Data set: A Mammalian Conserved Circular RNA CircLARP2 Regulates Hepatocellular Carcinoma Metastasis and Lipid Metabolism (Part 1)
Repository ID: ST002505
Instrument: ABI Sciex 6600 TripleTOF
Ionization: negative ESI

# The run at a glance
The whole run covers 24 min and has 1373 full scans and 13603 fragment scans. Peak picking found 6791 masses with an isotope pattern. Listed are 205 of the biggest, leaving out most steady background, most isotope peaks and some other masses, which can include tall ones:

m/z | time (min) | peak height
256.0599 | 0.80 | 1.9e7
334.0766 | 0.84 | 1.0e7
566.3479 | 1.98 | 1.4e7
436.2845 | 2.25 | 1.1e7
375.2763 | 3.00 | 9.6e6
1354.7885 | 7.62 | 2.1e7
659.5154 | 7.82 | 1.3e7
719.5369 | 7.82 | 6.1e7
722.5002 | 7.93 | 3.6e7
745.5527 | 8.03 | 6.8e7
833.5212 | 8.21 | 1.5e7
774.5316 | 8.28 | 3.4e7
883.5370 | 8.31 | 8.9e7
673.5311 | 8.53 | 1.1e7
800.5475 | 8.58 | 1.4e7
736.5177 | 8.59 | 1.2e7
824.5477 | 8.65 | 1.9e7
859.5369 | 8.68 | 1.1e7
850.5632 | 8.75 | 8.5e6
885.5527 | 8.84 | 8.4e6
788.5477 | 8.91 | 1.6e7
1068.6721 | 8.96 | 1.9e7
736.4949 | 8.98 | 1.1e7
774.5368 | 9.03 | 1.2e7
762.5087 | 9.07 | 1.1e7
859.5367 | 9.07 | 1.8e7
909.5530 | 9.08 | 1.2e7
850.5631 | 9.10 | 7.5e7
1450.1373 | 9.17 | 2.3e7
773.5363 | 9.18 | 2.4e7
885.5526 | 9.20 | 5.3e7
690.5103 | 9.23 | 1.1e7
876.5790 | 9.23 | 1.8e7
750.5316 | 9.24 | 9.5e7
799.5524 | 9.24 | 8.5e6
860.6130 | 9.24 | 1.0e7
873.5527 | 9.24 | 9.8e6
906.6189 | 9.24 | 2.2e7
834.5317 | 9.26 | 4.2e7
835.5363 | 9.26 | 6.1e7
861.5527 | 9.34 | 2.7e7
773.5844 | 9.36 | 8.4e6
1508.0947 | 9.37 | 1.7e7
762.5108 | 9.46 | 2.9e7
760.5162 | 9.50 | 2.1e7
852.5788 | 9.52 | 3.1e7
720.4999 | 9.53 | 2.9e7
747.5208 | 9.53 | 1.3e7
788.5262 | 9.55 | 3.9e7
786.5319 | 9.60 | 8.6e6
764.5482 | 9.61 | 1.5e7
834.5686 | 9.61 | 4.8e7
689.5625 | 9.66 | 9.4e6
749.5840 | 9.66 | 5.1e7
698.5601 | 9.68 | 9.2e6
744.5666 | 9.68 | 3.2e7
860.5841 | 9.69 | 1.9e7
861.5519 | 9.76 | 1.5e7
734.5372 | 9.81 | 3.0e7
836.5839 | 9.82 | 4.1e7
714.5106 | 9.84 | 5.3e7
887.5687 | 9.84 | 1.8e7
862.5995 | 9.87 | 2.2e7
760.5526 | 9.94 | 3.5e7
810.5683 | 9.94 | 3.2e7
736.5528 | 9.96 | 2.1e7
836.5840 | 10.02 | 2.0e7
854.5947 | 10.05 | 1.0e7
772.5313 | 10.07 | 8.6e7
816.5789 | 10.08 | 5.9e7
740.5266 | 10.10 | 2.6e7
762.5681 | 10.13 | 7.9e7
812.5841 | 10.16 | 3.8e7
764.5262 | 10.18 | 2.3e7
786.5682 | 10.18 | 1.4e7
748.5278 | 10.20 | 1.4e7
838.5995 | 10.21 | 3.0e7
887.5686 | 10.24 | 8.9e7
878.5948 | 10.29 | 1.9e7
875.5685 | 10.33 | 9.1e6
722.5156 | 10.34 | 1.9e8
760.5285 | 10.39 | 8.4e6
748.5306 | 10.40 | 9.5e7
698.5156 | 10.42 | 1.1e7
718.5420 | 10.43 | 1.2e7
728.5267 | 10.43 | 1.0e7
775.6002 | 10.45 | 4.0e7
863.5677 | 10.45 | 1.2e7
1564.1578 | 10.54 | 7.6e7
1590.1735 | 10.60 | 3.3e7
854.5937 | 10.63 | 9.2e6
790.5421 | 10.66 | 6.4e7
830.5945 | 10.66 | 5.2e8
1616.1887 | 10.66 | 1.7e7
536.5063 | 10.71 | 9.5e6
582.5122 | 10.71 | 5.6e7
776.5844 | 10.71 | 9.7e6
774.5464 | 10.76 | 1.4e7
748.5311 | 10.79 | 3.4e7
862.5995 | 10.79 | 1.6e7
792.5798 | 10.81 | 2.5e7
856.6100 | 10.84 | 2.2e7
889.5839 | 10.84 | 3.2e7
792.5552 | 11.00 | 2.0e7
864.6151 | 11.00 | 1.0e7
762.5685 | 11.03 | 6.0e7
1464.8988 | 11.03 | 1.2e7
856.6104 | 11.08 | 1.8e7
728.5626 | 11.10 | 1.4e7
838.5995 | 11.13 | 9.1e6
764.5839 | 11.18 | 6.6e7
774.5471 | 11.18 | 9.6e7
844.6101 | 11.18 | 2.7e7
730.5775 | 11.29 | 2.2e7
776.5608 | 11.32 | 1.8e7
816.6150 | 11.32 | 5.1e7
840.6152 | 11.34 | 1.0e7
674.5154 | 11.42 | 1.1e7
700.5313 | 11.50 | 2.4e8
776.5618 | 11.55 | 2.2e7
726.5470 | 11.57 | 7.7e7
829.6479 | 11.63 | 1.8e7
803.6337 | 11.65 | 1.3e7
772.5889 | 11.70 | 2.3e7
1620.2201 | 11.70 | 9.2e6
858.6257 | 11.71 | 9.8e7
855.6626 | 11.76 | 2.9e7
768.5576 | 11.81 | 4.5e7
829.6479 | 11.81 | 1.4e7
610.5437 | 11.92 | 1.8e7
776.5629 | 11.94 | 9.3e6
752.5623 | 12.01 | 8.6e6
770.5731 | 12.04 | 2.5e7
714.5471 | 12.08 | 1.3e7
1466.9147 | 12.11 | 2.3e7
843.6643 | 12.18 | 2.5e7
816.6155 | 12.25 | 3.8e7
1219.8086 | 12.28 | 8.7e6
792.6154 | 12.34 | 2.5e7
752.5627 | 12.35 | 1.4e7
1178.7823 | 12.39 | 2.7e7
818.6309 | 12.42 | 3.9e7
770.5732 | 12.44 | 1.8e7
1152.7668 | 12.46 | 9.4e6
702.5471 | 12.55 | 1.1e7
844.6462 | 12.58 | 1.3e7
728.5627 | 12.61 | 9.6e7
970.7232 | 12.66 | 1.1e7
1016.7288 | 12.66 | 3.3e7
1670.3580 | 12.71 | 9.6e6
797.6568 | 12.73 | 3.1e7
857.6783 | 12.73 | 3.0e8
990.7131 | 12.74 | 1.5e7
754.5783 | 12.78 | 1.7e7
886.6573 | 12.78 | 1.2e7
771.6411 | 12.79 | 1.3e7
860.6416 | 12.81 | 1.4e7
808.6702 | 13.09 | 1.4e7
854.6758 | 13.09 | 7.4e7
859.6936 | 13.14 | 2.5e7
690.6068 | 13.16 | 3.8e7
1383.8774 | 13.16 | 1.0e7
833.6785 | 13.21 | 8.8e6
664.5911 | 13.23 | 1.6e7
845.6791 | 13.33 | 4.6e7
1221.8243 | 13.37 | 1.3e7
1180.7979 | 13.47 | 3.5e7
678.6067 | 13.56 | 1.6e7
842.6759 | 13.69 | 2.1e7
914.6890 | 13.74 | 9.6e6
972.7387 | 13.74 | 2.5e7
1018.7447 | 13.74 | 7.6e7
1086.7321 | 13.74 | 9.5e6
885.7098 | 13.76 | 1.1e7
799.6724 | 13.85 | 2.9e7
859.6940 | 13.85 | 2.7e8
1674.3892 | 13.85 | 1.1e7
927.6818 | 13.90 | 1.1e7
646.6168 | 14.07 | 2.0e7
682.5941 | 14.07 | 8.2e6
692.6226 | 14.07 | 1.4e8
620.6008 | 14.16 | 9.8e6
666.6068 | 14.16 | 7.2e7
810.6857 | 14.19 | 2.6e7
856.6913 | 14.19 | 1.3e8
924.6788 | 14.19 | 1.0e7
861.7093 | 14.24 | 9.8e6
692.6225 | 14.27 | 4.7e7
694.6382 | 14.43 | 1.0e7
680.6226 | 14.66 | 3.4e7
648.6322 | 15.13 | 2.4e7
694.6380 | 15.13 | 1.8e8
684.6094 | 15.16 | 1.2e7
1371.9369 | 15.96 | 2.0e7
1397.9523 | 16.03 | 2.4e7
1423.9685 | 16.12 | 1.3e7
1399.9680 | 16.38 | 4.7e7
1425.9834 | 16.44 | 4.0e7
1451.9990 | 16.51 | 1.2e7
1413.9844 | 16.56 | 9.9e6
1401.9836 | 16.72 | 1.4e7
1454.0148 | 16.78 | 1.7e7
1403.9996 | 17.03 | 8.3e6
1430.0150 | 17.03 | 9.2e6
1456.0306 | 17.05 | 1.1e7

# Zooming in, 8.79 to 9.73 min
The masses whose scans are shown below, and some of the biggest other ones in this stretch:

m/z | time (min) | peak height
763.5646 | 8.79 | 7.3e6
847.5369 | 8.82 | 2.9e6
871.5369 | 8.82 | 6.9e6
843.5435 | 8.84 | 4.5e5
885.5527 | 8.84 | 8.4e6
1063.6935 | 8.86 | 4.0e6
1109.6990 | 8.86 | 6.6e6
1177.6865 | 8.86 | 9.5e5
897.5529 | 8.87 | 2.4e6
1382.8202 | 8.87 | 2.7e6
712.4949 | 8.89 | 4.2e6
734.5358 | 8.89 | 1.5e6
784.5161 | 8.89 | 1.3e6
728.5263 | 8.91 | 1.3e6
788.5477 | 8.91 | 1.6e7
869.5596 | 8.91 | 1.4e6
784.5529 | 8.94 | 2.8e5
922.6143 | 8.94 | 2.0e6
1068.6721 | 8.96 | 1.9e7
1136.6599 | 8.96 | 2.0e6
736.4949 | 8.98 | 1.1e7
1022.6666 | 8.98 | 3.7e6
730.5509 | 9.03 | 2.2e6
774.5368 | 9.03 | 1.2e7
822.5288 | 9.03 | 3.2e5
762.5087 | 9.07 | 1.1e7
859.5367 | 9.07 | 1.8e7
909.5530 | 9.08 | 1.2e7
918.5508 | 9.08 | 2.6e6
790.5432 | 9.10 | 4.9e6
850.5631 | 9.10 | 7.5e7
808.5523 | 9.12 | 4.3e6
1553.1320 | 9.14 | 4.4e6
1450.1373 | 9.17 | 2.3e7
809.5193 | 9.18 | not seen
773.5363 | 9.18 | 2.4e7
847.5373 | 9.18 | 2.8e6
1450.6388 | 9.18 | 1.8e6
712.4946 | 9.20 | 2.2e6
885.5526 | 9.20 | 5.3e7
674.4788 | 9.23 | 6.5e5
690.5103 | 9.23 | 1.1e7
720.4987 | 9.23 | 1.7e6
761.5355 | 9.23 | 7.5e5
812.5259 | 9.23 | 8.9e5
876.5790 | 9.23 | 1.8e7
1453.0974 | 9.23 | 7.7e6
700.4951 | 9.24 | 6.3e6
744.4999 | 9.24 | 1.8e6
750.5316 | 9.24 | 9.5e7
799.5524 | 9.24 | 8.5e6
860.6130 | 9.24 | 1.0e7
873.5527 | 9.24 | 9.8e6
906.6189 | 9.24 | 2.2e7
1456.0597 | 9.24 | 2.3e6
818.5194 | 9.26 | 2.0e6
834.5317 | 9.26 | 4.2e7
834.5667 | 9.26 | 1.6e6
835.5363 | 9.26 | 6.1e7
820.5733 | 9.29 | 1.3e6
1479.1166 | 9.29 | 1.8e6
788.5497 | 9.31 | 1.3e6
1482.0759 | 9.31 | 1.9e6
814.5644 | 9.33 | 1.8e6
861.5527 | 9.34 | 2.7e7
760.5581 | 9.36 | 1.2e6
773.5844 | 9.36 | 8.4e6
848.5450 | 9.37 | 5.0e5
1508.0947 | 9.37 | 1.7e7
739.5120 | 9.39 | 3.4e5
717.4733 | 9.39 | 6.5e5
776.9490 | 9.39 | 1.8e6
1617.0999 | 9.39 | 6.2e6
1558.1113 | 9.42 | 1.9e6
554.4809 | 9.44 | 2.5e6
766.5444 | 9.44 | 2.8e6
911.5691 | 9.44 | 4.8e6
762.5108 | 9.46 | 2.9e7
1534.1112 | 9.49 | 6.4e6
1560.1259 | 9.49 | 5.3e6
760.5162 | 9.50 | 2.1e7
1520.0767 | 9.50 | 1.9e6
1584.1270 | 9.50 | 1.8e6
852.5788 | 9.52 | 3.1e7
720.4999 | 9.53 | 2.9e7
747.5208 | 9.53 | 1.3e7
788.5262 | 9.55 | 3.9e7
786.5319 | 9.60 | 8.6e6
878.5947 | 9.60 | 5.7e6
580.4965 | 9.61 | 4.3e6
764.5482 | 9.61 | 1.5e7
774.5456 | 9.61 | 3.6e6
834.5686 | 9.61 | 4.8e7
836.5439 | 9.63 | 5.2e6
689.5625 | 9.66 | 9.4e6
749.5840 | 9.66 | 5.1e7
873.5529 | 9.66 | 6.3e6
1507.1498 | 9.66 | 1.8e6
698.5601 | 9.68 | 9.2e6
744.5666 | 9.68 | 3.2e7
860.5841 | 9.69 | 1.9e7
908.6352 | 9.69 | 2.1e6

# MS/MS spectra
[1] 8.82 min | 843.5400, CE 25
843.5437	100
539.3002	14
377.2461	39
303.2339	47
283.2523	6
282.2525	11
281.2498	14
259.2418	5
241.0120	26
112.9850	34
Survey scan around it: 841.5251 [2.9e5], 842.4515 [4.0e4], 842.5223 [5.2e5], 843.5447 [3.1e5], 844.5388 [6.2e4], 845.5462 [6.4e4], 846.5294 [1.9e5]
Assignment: Composition C45H80O12P-; not identified further. Likely class: Glycerophospholipids.
Peaks: m/z 843.5437 precursor; m/z 539.3002 C25H48O10P-; m/z 303.2339 C20H31O2-; m/z 281.2498 C18H33O2-; m/z 241.0120 C6H10O8P-

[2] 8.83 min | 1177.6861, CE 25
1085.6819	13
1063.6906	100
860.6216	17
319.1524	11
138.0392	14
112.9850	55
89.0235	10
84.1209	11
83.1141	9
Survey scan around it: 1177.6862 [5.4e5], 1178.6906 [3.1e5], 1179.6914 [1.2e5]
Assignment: Composition C56H100F3N2O20-; not identified further. Likely class: Sphingolipids. Another ion of the same compound would help confirm this.
Peaks: m/z 112.9850 C2F3O2-

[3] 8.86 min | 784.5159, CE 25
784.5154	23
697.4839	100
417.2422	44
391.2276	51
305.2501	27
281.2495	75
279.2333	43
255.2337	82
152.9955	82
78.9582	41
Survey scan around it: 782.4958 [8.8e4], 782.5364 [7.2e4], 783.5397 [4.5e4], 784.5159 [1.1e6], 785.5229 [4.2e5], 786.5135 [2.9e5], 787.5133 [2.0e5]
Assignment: [M-H]- of PS 36:3, C42H76NO10P (rule-based lipid annotation).
Peaks: m/z 784.5154 precursor; m/z 697.4839 C39H70O8P- loss of C3H5NO2; m/z 417.2422 C21H38O6P-; m/z 391.2276 C19H36O6P-; m/z 305.2501 C20H33O2-; m/z 281.2495 C18H33O2-; m/z 279.2333 C18H31O2-; m/z 255.2337 C16H31O2-; m/z 152.9955 C3H6O5P-

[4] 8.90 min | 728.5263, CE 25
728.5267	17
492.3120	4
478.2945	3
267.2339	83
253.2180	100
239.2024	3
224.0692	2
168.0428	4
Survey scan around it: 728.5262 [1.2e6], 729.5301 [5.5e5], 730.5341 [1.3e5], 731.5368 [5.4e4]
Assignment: Composition C40H75NO8P-; not identified further. Likely class: Glycerophospholipids.
Peaks: m/z 728.5267 precursor; m/z 267.2339 C17H31O2-; m/z 253.2180 C16H29O2-; m/z 168.0428 C4H11NO4P-

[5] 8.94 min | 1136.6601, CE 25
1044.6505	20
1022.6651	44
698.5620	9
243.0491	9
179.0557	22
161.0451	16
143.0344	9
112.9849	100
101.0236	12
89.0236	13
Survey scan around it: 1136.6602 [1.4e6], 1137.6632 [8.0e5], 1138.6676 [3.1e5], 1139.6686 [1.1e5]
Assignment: Composition C54H97F3NO20-; not identified further. Likely class: Sphingolipids. Another ion of the same compound would help confirm this.
Peaks: m/z 698.5620 C37H77FNO9-; m/z 161.0451 C6H9O5-; m/z 143.0344 C6H7O4-; m/z 112.9849 C2F3O2-

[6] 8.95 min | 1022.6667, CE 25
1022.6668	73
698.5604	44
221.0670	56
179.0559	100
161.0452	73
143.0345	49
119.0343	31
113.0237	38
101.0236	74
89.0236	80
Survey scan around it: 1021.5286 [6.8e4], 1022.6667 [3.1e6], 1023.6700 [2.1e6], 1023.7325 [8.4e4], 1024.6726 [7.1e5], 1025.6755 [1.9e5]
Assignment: Comes out with scan 5, whose fragments include this mass, so it may be a piece broken off in the ion source. From this scan alone: [M-H]- of C52H97NO18; a weak lead is iGb3Cer d18:1/16:0, CCCCCCCCCCCCCC=CC(O)C(COC1OC(CO)C(OC2OC(CO)C(O)C(OC3OC(CO)C(O)C(O)C3O)C2O)C(O)C1O)NC(=O)CCCCCCCCCCCCCCC or something close to it. Likely class: Sphingolipids.
Peaks: m/z 1022.6668 precursor; m/z 698.5604 C40H76NO8-; m/z 221.0670 C8H13O7-; m/z 179.0559 C6H11O6-; m/z 161.0452 C6H9O5-; m/z 143.0345 C6H7O4-; m/z 119.0343 C4H7O4-

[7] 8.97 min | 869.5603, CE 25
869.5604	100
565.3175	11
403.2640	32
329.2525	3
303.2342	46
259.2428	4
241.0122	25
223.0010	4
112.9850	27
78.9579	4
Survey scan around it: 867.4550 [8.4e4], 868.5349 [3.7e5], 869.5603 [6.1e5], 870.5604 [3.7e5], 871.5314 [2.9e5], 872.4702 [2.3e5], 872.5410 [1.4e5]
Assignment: Composition C47H82O12P-; not identified further. Likely class: Glycerophospholipids.
Peaks: m/z 869.5604 precursor; m/z 565.3175 C27H50O10P-; m/z 403.2640 C21H40O5P-; m/z 303.2342 C20H31O2-; m/z 241.0122 C6H10O8P-; m/z 223.0010 C6H8O7P-

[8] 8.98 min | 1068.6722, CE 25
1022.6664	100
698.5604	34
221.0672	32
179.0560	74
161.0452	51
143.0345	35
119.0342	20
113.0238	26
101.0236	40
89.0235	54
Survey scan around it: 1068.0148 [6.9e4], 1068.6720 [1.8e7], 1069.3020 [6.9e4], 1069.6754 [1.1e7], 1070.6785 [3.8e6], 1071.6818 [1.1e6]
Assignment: Appears at about the same time as scan 6, and together they fit one molecule, C52H97NO18, as [M-H]- there and [M+HCOO]- here. The ion is then C53H98NO20-.
Peaks: m/z 1022.6664 C52H96NO18- loss of CH2O2; m/z 698.5604 C40H76NO8-; m/z 221.0672 C8H13O7-; m/z 179.0560 C6H11O6-; m/z 161.0452 C6H9O5-; m/z 143.0345 C6H7O4-; m/z 113.0238 C5H5O3-

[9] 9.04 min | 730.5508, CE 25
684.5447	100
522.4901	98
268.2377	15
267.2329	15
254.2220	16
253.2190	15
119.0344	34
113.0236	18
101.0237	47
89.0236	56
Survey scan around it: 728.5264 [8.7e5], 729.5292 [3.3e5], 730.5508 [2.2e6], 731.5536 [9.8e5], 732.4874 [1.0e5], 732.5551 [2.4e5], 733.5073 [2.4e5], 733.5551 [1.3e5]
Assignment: Composition C40H76NO10-; not identified further.
Peaks: m/z 684.5447 C39H74NO8- loss of CH2O2; m/z 522.4901 C33H64NO3-; m/z 267.2329 C17H31O2-; m/z 253.2190 C16H29O2-; m/z 119.0344 C4H7O4-; m/z 101.0237 C4H5O3-

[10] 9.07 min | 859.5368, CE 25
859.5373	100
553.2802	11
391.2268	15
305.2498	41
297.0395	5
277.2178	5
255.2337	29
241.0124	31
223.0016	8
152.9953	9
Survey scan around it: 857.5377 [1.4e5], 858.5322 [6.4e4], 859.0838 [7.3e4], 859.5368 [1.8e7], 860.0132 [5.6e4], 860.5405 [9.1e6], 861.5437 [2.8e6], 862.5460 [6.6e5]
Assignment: Fragments are those of a phosphatidylinositol. Mass fits PI 16:0_20:3, C45H81O13P, as [M-H]-.
Peaks: m/z 859.5373 precursor; m/z 553.2802 C25H46O11P-; m/z 391.2268 C19H36O6P-; m/z 305.2498 C20H33O2-; m/z 297.0395 C9H14O9P-; m/z 277.2178 C18H29O2-; m/z 255.2337 C16H31O2-; m/z 241.0124 C6H10O8P-; m/z 223.0016 C6H8O7P-; m/z 152.9953 C3H6O5P-

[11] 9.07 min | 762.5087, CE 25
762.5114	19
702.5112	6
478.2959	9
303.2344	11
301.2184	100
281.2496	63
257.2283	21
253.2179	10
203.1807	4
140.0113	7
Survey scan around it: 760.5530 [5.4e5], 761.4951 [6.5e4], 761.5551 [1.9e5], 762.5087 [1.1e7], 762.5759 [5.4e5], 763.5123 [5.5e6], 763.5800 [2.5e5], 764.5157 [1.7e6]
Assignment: Best ion formula, uncertain: C41H74NNaO8P-. Another ion of the same compound would help confirm this.
Peaks: m/z 762.5114 precursor; m/z 702.5112 C38H73NO8P- loss of C3HNa; m/z 478.2959 C23H45NO7P-; m/z 303.2344 C20H31O2-; m/z 301.2184 C20H29O2-; m/z 281.2496 C18H33O2-; m/z 257.2283 C19H29-; m/z 253.2179 C16H29O2-; m/z 203.1807 C15H23-

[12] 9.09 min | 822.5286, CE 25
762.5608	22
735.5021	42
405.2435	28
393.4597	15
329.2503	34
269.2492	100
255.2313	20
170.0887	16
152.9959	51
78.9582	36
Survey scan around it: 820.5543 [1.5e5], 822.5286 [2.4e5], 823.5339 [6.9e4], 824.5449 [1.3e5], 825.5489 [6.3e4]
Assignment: Best ion formula, uncertain: C43H78NNaO10P-. Another ion of the same compound would help confirm this.
Peaks: m/z 329.2503 C22H33O2-; m/z 269.2492 C17H33O2-

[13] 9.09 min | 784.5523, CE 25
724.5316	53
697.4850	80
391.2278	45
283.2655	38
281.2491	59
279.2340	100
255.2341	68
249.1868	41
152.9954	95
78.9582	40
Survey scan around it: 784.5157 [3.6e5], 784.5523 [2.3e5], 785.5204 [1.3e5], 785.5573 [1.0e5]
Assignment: Best ion formula, uncertain: C43H79NO9P-. Another ion of the same compound would help confirm this. The spectrum may be mixed.
Peaks: m/z 724.5316 C41H75NO7P- loss of C2H4O2; m/z 697.4850 C39H70O8P- loss of C4H9NO; m/z 391.2278 C26H31O3-; m/z 283.2655 C18H35O2-; m/z 281.2491 C18H33O2-; m/z 279.2340 C18H31O2-; m/z 255.2341 C16H31O2-; m/z 249.1868 C16H25O2-; m/z 152.9954 C3H6O5P-

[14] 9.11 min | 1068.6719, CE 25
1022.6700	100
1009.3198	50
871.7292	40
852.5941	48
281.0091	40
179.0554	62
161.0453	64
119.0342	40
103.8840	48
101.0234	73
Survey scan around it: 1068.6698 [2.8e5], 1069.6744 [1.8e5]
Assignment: Elutes with scan 6, and the two masses fit one molecule, C52H97NO18, as [M-H]- there and [M+HCOO]- here. The ion is then C53H98NO20-.

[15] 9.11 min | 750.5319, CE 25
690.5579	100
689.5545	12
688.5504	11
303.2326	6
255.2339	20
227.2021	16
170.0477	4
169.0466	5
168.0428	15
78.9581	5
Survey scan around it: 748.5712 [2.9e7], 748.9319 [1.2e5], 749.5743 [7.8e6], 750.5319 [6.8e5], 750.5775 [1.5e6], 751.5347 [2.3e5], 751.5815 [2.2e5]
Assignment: Composition C39H77NO10P-; not identified further. This scan alone may not settle the call. The spectrum may be mixed.

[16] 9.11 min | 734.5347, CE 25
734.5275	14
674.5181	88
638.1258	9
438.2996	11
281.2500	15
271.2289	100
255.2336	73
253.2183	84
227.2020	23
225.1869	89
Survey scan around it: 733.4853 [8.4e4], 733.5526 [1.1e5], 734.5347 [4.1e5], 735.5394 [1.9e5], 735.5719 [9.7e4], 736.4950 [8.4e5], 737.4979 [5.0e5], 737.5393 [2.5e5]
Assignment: Probably PC O-30:1, C38H76NO7P, as [M+HCOO]-. This scan alone may not settle the call.
Peaks: m/z 734.5275 precursor; m/z 438.2996 C21H45NO6P-; m/z 281.2500 C18H33O2-; m/z 271.2289 C16H31O3-; m/z 255.2336 C16H31O2-; m/z 253.2183 C16H29O2-; m/z 227.2020 C14H27O2-; m/z 225.1869 C14H25O2-

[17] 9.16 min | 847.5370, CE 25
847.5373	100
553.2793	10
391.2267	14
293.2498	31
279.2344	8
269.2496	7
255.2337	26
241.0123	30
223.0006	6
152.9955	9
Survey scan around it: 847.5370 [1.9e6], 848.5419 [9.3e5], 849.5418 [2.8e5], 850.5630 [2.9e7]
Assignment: PI 16:0_19:2, C44H81O13P, [M-H]-; phosphatidylinositol by its class-specific fragments.
Peaks: m/z 847.5373 precursor; m/z 553.2793 C25H46O11P-; m/z 391.2267 C19H36O6P-; m/z 293.2498 C19H33O2-; m/z 279.2344 C18H31O2-; m/z 269.2496 C17H33O2-; m/z 255.2337 C16H31O2-; m/z 241.0123 C6H10O8P-; m/z 152.9955 C3H6O5P-

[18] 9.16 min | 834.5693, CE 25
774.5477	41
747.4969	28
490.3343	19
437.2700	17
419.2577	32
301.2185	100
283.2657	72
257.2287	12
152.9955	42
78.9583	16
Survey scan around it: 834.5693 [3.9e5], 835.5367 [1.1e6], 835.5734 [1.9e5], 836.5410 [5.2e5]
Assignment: A weak lead: PC O-38:7, C46H80NO7P, [M+HCOO]-.
Peaks: m/z 774.5477 C45H77NO7P- loss of C2H4O2; m/z 747.4969 C43H72O8P- loss of C4H9NO; m/z 437.2700 C28H37O4-; m/z 419.2577 C21H40O6P-; m/z 301.2185 C20H29O2-; m/z 283.2657 C18H35O2-; m/z 257.2287 C19H29-; m/z 152.9955 C3H6O5P-; m/z 78.9583 O3P-

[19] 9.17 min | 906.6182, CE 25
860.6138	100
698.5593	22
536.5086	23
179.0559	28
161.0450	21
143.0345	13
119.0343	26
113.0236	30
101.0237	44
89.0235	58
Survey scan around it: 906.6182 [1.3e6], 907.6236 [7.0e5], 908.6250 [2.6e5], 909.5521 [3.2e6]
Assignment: Composition C47H88NO15-; not identified further.

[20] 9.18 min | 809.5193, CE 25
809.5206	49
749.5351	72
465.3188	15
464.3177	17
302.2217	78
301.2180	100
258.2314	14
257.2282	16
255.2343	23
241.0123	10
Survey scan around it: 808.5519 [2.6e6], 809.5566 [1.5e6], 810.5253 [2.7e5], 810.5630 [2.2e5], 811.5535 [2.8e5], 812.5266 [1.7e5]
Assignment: Level 3: PI 16:0_16:0 | C41H79O13P | [M-H]-.
Peaks: m/z 809.5206 precursor; m/z 301.2180 C20H29O2-; m/z 257.2282 C19H29-; m/z 255.2343 C16H31O2-; m/z 241.0123 C6H10O8P-

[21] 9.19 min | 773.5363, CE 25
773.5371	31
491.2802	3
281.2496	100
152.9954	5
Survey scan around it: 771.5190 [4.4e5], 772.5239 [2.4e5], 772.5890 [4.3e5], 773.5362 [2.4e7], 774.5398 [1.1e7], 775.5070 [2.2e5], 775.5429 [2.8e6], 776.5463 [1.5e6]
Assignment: Lipid: PG 18:1_18:1 (C42H79O10P, [M-H]-).
Peaks: m/z 773.5371 precursor; m/z 281.2496 C18H33O2-; m/z 152.9954 C3H6O5P-

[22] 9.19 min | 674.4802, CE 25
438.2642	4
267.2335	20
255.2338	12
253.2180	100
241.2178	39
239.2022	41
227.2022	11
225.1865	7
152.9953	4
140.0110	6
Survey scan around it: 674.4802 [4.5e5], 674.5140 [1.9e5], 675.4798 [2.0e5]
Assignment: phosphatidylethanolamine; PE 15:0_16:1; C36H70NO8P; [M-H]-. Chain lengths come from the fragments; sn-positions and double-bond positions are open.
Peaks: m/z 438.2642 C20H41NO7P-; m/z 267.2335 C17H31O2-; m/z 255.2338 C16H31O2-; m/z 253.2180 C16H29O2-; m/z 241.2178 C15H29O2-; m/z 239.2022 C15H27O2-; m/z 227.2022 C14H27O2-; m/z 225.1865 C14H25O2-; m/z 152.9953 C3H6O5P-

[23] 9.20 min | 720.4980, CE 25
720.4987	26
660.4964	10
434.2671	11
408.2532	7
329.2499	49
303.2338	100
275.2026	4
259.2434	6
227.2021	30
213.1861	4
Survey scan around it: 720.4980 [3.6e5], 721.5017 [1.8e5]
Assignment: Likely formula C41H72NO7P ([M-H]-, ion C41H71NO7P-). Likely class: Glycerophospholipids.
Peaks: m/z 720.4987 precursor; m/z 408.2532 C19H39NO6P-; m/z 329.2499 C22H33O2-; m/z 303.2338 C20H31O2-; m/z 275.2026 C18H27O2-; m/z 259.2434 C19H31-; m/z 227.2021 C14H27O2-; m/z 213.1861 C13H25O2-

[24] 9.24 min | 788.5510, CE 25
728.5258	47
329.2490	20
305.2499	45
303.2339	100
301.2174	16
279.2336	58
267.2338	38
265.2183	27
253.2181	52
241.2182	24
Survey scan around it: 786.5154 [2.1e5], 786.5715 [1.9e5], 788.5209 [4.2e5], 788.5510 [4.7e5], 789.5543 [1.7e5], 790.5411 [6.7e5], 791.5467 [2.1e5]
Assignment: Likely formula C41H78NO8P ([M+HCOO]-, ion C42H79NO10P-). Likely class: Glycerophospholipids.
Peaks: m/z 728.5258 C40H75NO8P- loss of C2H4O2; m/z 329.2490 C22H33O2-; m/z 305.2499 C20H33O2-; m/z 303.2339 C20H31O2-; m/z 301.2174 C20H29O2-; m/z 279.2336 C18H31O2-; m/z 267.2338 C17H31O2-; m/z 265.2183 C17H29O2-; m/z 253.2181 C16H29O2-; m/z 241.2182 C15H29O2-

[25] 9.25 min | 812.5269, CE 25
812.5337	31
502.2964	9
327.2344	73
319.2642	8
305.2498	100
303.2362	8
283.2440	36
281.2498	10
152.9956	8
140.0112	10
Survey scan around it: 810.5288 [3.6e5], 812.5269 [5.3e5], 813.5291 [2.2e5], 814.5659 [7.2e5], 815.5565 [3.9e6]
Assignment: Fragments are those of a phosphatidylethanolamine. Mass fits PE 20:3_22:6, C47H76NO8P, as [M-H]-. Double-bond positions are not determined.
Peaks: m/z 812.5337 precursor; m/z 327.2344 C22H31O2-; m/z 319.2642 C21H35O2-; m/z 305.2498 C20H33O2-; m/z 283.2440 C21H31-; m/z 281.2498 C18H33O2-; m/z 152.9956 C3H6O5P-; m/z 140.0112 C6H4O4-•

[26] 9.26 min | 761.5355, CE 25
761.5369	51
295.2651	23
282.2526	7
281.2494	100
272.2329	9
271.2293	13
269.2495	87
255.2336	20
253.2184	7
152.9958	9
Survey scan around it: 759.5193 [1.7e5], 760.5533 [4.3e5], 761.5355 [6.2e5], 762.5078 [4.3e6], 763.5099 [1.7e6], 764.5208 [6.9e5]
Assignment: phosphatidylglycerol (or its isomer BMP); PG 17:0_18:1; C41H79O10P; [M-H]-. Double-bond positions are not determined.
Peaks: m/z 761.5369 precursor; m/z 295.2651 C19H35O2-; m/z 281.2494 C18H33O2-; m/z 271.2293 C16H31O3-; m/z 269.2495 C17H33O2-; m/z 255.2336 C16H31O2-; m/z 253.2184 C16H29O2-; m/z 152.9958 C3H6O5P-

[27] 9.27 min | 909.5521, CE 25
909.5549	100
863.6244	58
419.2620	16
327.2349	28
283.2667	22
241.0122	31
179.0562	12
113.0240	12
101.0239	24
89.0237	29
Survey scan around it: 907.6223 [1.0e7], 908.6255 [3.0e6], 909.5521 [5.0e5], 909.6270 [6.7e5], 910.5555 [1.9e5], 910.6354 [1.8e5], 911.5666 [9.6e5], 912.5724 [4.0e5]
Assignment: Composition C49H82O13P-; not identified further. The spectrum may be mixed.

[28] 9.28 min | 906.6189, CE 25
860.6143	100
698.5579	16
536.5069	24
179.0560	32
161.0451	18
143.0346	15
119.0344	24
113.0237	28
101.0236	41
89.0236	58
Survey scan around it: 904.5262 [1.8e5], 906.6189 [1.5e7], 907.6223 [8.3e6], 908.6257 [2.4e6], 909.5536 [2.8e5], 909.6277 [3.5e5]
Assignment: Composition C47H88NO15-; not identified further. Likely class: Sphingolipids.
Peaks: m/z 860.6143 C46H86NO13- loss of CH2O2; m/z 698.5579 C40H76NO8-; m/z 536.5069 C34H66NO3-; m/z 179.0560 C6H11O6-; m/z 161.0451 C6H9O5-; m/z 143.0346 C6H7O4-; m/z 119.0344 C4H7O4-

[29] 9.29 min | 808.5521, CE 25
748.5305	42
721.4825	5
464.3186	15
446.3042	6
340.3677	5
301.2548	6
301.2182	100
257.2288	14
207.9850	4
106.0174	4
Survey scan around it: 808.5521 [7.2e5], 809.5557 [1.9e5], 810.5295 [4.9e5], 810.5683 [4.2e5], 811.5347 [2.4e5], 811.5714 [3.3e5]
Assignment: A weak lead: PC O-36:6, C44H78NO7P, [M+HCOO]-.
Peaks: m/z 748.5305 C43H75NO7P- loss of C2H4O2; m/z 721.4825 C41H70O8P- loss of C4H9NO; m/z 446.3042 C23H45NO5P-; m/z 301.2548 C21H33O-; m/z 301.2182 C20H29O2-; m/z 257.2288 C19H29-

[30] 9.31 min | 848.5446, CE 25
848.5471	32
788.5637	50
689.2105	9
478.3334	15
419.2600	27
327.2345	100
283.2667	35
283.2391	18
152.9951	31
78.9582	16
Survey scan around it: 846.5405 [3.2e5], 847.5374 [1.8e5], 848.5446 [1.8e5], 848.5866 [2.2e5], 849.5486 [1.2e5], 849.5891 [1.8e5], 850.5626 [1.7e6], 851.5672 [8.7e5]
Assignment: Probably PS 41:6, C47H80NO10P, as [M-H]-. This scan alone may not settle the call. The spectrum may be mixed.
Peaks: m/z 848.5471 precursor; m/z 478.3334 C31H44NO3-; m/z 419.2600 C28H35O3-; m/z 327.2345 C22H31O2-

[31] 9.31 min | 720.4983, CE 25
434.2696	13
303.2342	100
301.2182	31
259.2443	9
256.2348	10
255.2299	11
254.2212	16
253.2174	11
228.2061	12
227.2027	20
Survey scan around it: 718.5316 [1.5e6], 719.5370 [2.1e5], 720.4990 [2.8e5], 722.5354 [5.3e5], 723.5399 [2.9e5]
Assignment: Likely formula C41H72NO7P ([M-H]-, ion C41H71NO7P-). Likely class: Glycerophospholipids.
Peaks: m/z 434.2696 C21H41NO6P-; m/z 303.2342 C20H31O2-; m/z 301.2182 C20H29O2-; m/z 259.2443 C19H31-; m/z 253.2174 C16H29O2-; m/z 227.2027 C14H27O2-

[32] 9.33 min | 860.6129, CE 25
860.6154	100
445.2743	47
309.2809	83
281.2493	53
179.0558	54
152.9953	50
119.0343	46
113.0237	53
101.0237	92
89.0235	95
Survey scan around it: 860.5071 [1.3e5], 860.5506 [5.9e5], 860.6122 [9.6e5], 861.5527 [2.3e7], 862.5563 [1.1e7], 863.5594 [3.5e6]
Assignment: Comes out with scan 19, which has this ion among its fragments, so it may be a piece broken off in the ion source. Going by this scan only: Best ion formula, uncertain: C46H86NO13-.

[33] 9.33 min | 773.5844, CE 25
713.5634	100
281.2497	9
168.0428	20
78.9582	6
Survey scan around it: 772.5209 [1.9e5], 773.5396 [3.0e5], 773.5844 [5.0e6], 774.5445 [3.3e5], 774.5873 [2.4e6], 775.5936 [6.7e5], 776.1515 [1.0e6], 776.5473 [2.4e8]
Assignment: [M+HCOO]- of SM 36:2;O2, C41H81N2O6P (rule-based lipid annotation).
Peaks: m/z 713.5634 C40H78N2O6P- loss of C2H4O2; m/z 281.2497 C18H33O2-; m/z 168.0428 C4H11NO4P-

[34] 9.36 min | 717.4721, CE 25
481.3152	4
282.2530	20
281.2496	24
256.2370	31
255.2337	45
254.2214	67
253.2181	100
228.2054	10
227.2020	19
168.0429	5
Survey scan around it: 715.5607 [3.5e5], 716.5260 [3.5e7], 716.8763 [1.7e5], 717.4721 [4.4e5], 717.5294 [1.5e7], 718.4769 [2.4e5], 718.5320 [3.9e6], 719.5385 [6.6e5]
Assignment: Best ion formula, uncertain: C38H70O10P-.
Peaks: m/z 281.2496 C18H33O2-; m/z 255.2337 C16H31O2-; m/z 253.2181 C16H29O2-; m/z 227.2020 C14H27O2-

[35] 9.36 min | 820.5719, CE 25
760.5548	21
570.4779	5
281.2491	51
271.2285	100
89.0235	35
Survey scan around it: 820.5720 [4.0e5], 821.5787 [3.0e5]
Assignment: A weak lead: PC 34:1;O, C42H82NO9P, [M+HCOO]-. This scan alone may not settle the call.
Peaks: m/z 281.2491 C18H33O2-; m/z 271.2285 C16H31O3-

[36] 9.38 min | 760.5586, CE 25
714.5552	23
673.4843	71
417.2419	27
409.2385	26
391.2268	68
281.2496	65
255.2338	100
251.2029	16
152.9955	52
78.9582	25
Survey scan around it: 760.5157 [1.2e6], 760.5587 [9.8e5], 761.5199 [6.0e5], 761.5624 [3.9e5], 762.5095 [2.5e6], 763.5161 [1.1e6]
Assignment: Best ion formula, uncertain: C41H78NO11-. Another ion of the same compound would help confirm this. The spectrum may be mixed.

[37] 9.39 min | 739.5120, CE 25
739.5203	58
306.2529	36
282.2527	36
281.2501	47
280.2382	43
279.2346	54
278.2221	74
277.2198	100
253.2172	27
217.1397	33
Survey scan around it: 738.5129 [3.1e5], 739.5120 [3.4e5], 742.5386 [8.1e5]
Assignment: Best ion formula, uncertain: C41H73NO8P-. The selected precursor is its M+1 isotope peak.

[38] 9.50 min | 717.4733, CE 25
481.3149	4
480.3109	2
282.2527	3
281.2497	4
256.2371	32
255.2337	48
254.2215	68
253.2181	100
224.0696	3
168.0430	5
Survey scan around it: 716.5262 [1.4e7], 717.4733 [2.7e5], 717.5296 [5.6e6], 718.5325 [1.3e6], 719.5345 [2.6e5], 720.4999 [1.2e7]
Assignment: Best ion formula, uncertain: C38H70O10P-.
Peaks: m/z 255.2337 C16H31O2-; m/z 253.2181 C16H29O2-

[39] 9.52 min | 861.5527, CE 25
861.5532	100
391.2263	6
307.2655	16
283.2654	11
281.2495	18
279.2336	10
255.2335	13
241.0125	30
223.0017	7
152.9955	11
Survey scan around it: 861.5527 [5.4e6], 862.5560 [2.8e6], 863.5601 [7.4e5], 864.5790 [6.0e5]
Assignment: phosphatidylinositol; PI 36:2; C45H83O13P; [M-H]-. Only the total of carbons and double bonds is known.
Peaks: m/z 861.5532 precursor; m/z 391.2263 C19H36O6P-; m/z 307.2655 C20H35O2-; m/z 283.2654 C18H35O2-; m/z 281.2495 C18H33O2-; m/z 279.2336 C18H31O2-; m/z 255.2335 C16H31O2-; m/z 241.0125 C6H10O8P-; m/z 223.0017 C6H8O7P-; m/z 152.9955 C3H6O5P-

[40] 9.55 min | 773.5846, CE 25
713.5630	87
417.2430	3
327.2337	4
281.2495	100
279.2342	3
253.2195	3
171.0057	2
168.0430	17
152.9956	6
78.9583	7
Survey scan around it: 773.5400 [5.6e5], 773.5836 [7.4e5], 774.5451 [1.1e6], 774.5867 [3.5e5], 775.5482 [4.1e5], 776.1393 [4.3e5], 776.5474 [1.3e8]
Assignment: Level 3: SM 36:2;O2 | C41H81N2O6P | [M+HCOO]-.
Peaks: m/z 713.5630 C40H78N2O6P- loss of C2H4O2; m/z 327.2337 C22H31O2-; m/z 281.2495 C18H33O2-; m/z 168.0430 C4H11NO4P-

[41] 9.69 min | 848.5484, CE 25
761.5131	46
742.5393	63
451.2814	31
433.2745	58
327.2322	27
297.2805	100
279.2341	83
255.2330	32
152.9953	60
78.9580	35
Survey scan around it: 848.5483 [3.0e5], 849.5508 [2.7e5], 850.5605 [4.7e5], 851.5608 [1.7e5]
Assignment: PS 19:0_22:6, C47H80NO10P, [M-H]-; phosphatidylserine by its class-specific fragments.
Peaks: m/z 761.5131 C44H74O8P- loss of C3H5NO2; m/z 433.2745 C22H42O6P-; m/z 327.2322 C15H36O5P-; m/z 297.2805 C19H37O2-; m/z 279.2341 C18H31O2-; m/z 255.2330 C16H31O2-; m/z 152.9953 C3H6O5P-

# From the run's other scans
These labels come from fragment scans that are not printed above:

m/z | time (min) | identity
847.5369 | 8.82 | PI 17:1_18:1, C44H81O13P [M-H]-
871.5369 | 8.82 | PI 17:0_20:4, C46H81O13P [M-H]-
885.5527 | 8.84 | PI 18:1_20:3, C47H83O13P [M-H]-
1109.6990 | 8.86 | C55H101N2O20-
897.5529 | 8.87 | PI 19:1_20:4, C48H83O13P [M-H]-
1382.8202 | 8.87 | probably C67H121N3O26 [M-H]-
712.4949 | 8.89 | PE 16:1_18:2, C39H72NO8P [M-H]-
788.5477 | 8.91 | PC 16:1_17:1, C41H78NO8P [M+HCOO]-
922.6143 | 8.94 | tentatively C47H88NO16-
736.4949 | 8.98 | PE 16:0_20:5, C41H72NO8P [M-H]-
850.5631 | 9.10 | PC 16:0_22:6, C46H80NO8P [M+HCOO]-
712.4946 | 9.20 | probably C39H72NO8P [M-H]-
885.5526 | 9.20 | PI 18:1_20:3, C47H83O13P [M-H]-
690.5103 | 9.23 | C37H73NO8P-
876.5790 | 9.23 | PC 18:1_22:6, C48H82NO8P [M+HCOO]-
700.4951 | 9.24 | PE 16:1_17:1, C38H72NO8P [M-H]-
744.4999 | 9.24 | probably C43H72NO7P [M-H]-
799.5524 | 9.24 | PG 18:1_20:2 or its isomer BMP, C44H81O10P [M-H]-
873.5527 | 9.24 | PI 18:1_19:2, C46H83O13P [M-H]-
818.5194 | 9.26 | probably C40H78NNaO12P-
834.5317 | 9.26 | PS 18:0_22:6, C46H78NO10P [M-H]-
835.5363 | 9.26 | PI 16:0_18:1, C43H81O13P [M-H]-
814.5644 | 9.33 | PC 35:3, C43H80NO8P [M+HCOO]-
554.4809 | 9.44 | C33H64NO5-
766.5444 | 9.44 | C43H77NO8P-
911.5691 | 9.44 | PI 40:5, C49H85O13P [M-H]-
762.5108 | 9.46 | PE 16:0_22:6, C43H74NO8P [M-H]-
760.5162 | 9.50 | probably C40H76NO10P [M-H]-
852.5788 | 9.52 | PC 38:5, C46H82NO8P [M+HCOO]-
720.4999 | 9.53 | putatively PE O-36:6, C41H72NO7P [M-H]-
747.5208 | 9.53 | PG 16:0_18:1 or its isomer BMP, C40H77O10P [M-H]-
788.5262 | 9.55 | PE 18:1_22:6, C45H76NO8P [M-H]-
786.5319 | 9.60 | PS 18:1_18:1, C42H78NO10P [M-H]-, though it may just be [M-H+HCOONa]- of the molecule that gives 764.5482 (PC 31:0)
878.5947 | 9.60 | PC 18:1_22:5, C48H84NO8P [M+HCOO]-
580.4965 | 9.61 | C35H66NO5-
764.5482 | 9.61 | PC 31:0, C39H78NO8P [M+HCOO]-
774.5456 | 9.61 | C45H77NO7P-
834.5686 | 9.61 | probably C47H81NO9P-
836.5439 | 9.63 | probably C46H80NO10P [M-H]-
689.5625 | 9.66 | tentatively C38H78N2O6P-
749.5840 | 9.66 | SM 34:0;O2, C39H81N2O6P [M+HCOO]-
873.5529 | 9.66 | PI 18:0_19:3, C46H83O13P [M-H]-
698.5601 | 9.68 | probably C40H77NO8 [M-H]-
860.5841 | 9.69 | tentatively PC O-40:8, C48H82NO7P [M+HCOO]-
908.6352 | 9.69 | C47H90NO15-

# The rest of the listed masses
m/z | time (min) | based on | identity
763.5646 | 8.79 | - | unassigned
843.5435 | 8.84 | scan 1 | C45H80O12P-
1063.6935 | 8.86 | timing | probably [M-H]- of the molecule that gives 1109.6990 (C54H100N2O18)
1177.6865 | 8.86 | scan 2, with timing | probably C56H100F3N2O20-, though it may just be [M+HCOO+HCOONa]- of the molecule that gives 1109.6990 (C54H100N2O18)
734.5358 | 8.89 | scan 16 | likely PC O-30:1, C38H76NO7P [M+HCOO]-
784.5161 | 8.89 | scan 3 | PS 36:3, C42H76NO10P [M-H]-
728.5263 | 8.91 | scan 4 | C40H75NO8P-
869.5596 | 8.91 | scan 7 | C47H82O12P-
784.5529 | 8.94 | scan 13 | tentatively C43H79NO9P- (the spectrum may be mixed)
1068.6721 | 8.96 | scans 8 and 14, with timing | probably [M+HCOO]- of the molecule that gives 1022.6666 (tentatively iGb3Cer d18:1/16:0 or an isomer)
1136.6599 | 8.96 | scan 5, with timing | probably [M+CF3COO]- of the molecule that gives 1022.6666 (tentatively iGb3Cer d18:1/16:0 or an isomer)
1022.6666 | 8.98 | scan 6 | tentatively iGb3Cer d18:1/16:0 or an isomer, C52H97NO18 [M-H]-
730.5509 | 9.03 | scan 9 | C40H76NO10-
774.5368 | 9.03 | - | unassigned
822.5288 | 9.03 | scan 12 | tentatively C43H78NNaO10P-
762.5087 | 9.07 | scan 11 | tentatively C41H74NNaO8P-
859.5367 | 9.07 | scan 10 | PI 16:0_20:3, C45H81O13P [M-H]-
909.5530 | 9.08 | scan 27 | probably C49H82O13P- (the spectrum may be mixed)
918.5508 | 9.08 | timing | probably [M+HCOO+HCOONa]- of the molecule that gives 850.5631 (PC 16:0_22:6)
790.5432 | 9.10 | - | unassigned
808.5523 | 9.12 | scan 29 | tentatively PC O-36:6, C44H78NO7P [M+HCOO]-
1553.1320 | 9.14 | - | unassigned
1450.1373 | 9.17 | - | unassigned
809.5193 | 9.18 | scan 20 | PI 16:0_16:0, C41H79O13P [M-H]- (not in the survey scan, so doubtful)
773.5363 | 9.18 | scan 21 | PG 18:1_18:1 or its isomer BMP, C42H79O10P [M-H]-
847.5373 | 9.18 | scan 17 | PI 16:0_19:2, C44H81O13P [M-H]-
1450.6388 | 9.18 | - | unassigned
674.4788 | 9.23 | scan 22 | PE 15:0_16:1, C36H70NO8P [M-H]-
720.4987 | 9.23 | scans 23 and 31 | probably C41H72NO7P [M-H]-
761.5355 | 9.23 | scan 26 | PG 17:0_18:1 or its isomer BMP, C41H79O10P [M-H]-
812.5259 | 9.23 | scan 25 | PE 20:3_22:6, C47H76NO8P [M-H]-
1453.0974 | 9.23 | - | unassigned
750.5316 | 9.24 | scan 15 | probably C39H77NO10P- (the spectrum may be mixed)
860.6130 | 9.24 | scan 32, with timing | C46H86NO13-, probably an in-source fragment of the molecule that gives 906.6189 (C47H88NO15-)
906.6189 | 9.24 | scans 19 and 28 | probably C47H88NO15-
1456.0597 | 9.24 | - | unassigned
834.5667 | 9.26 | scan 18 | tentatively PC O-38:7, C46H80NO7P [M+HCOO]-
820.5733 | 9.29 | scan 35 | tentatively PC 34:1;O, C42H82NO9P [M+HCOO]-
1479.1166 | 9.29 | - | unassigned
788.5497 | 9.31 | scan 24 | probably C41H78NO8P [M+HCOO]-
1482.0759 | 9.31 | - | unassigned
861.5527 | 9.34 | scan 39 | PI 36:2, C45H83O13P [M-H]-
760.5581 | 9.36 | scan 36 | tentatively C41H78NO11- (the spectrum may be mixed)
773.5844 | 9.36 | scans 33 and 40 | SM 36:2;O2, C41H81N2O6P [M+HCOO]-
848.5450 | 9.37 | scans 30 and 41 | likely PS 41:6, C47H80NO10P [M-H]- (the spectrum may be mixed)
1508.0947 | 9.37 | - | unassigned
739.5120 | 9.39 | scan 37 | perhaps an isotope peak of C41H73NO8P-
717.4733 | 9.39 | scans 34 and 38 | tentatively C38H70O10P-
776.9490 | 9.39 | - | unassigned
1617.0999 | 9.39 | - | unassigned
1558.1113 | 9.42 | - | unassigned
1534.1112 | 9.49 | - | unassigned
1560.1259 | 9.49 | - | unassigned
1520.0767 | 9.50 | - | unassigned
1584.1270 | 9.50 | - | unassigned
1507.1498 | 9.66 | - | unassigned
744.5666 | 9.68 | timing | probably [M+HCOO]- of the molecule that gives 698.5601 (C40H77NO8)

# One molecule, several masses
- At 8.86 min, 2 masses probably come from one molecule, C54H100N2O18: 1109.6990 [M+HCOO]- and 1063.6935 [M-H]-.
- At 8.98 min, 3 masses probably come from one molecule, tentatively iGb3Cer d18:1/16:0 or an isomer (C52H97NO18): 1022.6666 [M-H]-, 1068.6721 [M+HCOO]- and 1136.6599 [M+CF3COO]-.
- At 9.10 min, 2 masses probably come from one molecule, PC 16:0_22:6 (C46H80NO8P): 850.5631 [M+HCOO]- and 918.5508 [M+HCOO+HCOONa]-.
- At 9.68 min, 2 masses probably come from one molecule, C40H77NO8: 698.5601 [M-H]- and 744.5666 [M+HCOO]-.